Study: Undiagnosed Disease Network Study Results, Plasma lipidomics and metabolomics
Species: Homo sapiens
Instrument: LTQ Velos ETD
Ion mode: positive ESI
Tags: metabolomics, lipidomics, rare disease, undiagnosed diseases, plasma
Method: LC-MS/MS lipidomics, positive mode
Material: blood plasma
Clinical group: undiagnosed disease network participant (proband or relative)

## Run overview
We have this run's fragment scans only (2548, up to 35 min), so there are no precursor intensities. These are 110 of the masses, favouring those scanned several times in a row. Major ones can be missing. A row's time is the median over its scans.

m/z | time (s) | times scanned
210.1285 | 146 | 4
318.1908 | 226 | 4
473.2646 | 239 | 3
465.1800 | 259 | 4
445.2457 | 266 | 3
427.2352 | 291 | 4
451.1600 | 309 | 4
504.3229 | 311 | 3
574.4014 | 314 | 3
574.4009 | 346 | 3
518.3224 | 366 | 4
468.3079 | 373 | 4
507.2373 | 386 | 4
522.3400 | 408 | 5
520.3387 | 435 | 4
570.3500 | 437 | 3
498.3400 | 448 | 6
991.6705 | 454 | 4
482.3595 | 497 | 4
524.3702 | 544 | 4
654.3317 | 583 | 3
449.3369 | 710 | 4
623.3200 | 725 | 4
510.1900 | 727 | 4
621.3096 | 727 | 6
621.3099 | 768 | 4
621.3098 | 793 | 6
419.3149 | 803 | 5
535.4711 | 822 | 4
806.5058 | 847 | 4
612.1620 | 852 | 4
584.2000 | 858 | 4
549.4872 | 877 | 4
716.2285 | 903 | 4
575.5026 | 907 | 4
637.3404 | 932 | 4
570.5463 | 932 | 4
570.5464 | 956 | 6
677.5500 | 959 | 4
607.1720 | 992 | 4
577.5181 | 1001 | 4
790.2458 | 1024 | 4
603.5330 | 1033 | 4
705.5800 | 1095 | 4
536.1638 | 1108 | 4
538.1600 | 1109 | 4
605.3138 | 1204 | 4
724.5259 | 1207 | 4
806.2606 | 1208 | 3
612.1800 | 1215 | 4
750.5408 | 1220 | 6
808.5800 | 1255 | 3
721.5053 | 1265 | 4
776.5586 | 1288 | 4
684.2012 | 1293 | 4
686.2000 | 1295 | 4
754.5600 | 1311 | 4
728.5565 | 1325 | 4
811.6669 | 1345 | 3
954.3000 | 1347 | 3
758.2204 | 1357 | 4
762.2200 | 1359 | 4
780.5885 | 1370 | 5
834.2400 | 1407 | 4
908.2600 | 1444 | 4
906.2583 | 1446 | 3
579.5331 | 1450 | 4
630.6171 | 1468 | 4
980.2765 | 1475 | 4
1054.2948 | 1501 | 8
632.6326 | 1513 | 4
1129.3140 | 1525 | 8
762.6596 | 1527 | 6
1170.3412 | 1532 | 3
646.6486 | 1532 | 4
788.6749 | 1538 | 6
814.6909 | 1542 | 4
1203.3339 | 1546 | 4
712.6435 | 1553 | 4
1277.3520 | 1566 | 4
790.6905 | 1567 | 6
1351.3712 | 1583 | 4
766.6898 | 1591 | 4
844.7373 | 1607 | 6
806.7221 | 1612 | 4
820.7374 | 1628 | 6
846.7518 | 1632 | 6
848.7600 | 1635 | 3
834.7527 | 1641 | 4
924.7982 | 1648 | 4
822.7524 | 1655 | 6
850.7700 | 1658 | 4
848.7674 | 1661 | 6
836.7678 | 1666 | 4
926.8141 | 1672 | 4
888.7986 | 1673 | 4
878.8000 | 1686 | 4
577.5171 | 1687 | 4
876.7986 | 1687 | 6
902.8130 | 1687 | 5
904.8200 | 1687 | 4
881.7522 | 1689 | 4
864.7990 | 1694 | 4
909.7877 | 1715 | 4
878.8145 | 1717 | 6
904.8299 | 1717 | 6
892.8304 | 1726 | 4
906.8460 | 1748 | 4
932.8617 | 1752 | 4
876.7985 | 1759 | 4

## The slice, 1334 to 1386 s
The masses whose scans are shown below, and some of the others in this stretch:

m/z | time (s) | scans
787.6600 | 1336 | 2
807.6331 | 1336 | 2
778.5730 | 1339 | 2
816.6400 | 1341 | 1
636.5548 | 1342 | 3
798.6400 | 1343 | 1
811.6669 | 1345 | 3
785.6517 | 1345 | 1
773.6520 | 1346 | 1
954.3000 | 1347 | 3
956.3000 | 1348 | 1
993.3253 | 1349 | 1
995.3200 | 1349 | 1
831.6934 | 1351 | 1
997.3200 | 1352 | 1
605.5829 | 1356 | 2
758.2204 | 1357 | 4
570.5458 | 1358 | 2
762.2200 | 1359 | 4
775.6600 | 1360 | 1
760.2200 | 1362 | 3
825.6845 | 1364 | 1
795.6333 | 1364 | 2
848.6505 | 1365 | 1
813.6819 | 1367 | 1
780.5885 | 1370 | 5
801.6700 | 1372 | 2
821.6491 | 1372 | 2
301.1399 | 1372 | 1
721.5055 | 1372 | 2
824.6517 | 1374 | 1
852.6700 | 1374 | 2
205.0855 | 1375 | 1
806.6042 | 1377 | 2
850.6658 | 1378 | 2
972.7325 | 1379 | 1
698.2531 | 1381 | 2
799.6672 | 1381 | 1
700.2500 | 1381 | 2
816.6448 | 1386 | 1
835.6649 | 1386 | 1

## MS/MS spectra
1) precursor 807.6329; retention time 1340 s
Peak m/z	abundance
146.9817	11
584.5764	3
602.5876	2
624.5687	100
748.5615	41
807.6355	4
Losses from the precursor: C3H9N to 748.5615. Fragment formulas: 748.5615 C42H80NNaO6P+, 146.9817 C2H5NaO4P+. A weak lead: SM 40:2;O2, C45H89N2O6P, [M+Na]+.

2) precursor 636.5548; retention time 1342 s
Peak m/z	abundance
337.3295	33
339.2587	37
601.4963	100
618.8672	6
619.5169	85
Tentative composition C39H74NO5+. This scan alone may not settle the call. Some main peaks are unassigned, so the spectrum may be mixed.

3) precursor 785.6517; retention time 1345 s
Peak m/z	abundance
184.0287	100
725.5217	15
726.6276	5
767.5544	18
Tentative composition C45H90N2O6P+.

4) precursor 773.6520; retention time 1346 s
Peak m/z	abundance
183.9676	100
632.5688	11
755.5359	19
Ion formula C44H90N2O6P+; adduct and structure open. This scan alone may not settle the call.

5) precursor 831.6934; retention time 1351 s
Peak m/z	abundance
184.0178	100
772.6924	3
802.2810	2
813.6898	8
Tentative composition C47H96N2O7P+. This scan alone may not settle the call.

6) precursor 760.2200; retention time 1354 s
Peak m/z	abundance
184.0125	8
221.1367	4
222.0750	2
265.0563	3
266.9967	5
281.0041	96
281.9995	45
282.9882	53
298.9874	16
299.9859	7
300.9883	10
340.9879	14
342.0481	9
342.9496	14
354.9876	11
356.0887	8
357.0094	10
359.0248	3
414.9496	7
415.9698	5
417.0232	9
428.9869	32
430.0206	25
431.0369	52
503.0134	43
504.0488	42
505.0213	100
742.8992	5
Likely siloxane background ion. This scan alone may not settle the call.

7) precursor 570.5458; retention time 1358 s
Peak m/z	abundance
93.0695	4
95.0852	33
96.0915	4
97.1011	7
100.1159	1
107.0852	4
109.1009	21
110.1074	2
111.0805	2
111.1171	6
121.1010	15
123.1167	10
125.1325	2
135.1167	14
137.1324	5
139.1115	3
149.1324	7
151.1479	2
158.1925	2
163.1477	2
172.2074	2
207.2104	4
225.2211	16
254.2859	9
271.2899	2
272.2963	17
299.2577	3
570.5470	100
Fragments with one fitting formula: 135.1167 C10H15+, 123.1167 C9H15+, 121.1010 C9H13+, 109.1009 C8H13+, 95.0852 C7H11+. Formula: undetermined. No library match.

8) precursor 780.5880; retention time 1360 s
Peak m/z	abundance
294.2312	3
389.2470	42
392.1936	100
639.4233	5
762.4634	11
Tentative composition C45H83NO7P+. This scan alone may not settle the call.

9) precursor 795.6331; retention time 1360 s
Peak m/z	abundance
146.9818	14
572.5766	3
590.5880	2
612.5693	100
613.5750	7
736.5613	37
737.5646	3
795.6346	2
Losses from the precursor: C3H9N to 736.5613. Ion C44H89N2NaO6P+, likely [M+Na]+ of C44H89N2O6P; structure open.

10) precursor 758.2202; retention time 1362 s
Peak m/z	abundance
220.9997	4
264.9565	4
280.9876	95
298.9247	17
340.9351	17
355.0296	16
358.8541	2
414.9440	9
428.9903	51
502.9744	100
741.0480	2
Likely siloxane background ion. This scan alone may not settle the call.

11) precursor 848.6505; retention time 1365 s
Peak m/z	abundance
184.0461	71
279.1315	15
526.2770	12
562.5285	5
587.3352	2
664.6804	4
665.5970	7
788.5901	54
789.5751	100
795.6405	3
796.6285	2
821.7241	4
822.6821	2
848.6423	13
Tentative composition C50H91NO7P+. This scan alone may not settle the call.

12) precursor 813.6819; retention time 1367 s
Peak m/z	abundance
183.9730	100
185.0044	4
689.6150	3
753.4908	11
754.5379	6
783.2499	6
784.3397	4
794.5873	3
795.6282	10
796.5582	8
Tentative composition C47H94N2O6P+. This scan alone may not settle the call. Some main peaks are unassigned, so the spectrum may be mixed.

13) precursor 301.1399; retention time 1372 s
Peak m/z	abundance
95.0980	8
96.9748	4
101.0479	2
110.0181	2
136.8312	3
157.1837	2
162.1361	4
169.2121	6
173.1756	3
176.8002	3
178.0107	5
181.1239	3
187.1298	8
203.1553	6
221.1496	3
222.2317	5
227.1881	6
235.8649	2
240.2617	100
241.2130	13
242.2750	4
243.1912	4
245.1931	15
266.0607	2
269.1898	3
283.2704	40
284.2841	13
Ion formula C16H22NaO4+; adduct and structure open. This ion alone may not settle the call.

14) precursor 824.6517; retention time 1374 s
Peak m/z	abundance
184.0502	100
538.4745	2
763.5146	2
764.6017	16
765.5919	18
Tentative composition C48H91NO7P+. This scan alone may not settle the call.

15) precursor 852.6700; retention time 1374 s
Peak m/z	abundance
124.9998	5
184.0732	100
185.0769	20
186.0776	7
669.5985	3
A weak lead: PC O-42:5, C50H92NO7P, [M+H]+. The selected precursor is its M+2 isotope peak.

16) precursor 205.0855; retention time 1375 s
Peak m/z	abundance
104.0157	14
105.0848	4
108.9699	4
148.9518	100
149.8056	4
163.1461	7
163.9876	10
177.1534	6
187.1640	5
Tentative composition C12H13O3+. This scan alone may not settle the call. Some main peaks are unassigned, so the spectrum may be mixed.

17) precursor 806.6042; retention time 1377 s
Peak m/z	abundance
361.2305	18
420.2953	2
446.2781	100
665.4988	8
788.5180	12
Probably PE 42:4, C47H86NO8P, as [M+H-H2O]+.

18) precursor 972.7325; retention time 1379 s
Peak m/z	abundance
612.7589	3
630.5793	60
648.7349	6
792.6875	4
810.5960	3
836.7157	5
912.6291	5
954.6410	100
Tentative composition C54H102NO13+. This scan alone may not settle the call. Some main peaks are unassigned, so the spectrum may be mixed.

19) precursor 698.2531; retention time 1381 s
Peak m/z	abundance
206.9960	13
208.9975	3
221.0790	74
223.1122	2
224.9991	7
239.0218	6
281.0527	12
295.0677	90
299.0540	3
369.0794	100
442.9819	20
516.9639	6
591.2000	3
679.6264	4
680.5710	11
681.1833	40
Likely siloxane background ion. This scan alone may not settle the call.

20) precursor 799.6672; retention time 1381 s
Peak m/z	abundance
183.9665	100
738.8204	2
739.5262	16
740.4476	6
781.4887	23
Tentative composition C46H92N2O6P+. This scan alone may not settle the call.

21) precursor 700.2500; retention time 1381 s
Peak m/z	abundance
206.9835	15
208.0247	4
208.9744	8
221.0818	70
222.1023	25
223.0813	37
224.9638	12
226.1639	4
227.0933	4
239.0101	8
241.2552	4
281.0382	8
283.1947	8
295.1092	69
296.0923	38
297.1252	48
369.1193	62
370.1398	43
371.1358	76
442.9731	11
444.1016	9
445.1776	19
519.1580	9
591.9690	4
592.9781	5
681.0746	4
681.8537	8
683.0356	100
Likely siloxane background ion. This scan alone may not settle the call.

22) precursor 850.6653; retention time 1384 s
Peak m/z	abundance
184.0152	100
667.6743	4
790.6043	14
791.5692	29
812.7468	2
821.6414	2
A weak lead: PC O-42:5, C50H92NO7P, [M+H]+. This scan alone may not settle the call.

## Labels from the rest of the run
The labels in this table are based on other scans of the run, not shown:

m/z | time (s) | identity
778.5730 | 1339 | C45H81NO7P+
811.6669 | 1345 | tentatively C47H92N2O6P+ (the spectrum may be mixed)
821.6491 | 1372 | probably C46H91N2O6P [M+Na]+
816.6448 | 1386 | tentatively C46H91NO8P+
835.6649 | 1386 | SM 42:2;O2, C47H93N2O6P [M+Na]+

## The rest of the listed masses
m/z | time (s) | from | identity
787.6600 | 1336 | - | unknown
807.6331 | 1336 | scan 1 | tentatively SM 40:2;O2, C45H89N2O6P [M+Na]+
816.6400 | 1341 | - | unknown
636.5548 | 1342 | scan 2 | tentatively C39H74NO5+ (the spectrum may be mixed)
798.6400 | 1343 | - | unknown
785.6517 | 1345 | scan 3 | tentatively C45H90N2O6P+
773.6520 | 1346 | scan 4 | probably C44H90N2O6P+
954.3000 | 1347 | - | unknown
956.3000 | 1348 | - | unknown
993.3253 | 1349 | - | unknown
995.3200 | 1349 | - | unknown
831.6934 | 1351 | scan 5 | tentatively C47H96N2O7P+
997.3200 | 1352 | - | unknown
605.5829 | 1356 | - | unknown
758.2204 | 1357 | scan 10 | probably a siloxane background ion
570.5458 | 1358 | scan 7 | unknown
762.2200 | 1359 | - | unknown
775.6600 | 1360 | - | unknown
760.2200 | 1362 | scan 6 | probably a siloxane background ion
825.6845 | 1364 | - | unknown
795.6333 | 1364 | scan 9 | probably C44H89N2O6P [M+Na]+
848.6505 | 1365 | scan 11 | tentatively C50H91NO7P+
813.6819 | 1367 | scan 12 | tentatively C47H94N2O6P+ (the spectrum may be mixed)
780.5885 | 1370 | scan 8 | tentatively C45H83NO7P+
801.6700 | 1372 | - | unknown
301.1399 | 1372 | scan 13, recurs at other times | probably C16H22NaO4+ (perhaps background, or a peak's tail)
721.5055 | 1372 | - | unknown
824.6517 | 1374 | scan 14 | tentatively C48H91NO7P+
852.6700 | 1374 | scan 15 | perhaps an isotope peak of C50H93NO7P+
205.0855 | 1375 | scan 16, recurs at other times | tentatively C12H13O3+ (the spectrum may be mixed) (perhaps background, or a peak's tail)
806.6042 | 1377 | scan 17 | likely PE 42:4, C47H86NO8P [M+H-H2O]+
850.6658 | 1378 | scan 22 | tentatively PC O-42:5, C50H92NO7P [M+H]+
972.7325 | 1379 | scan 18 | tentatively C54H102NO13+ (the spectrum may be mixed)
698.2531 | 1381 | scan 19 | probably a siloxane background ion
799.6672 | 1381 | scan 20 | tentatively C46H92N2O6P+
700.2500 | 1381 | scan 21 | probably a siloxane background ion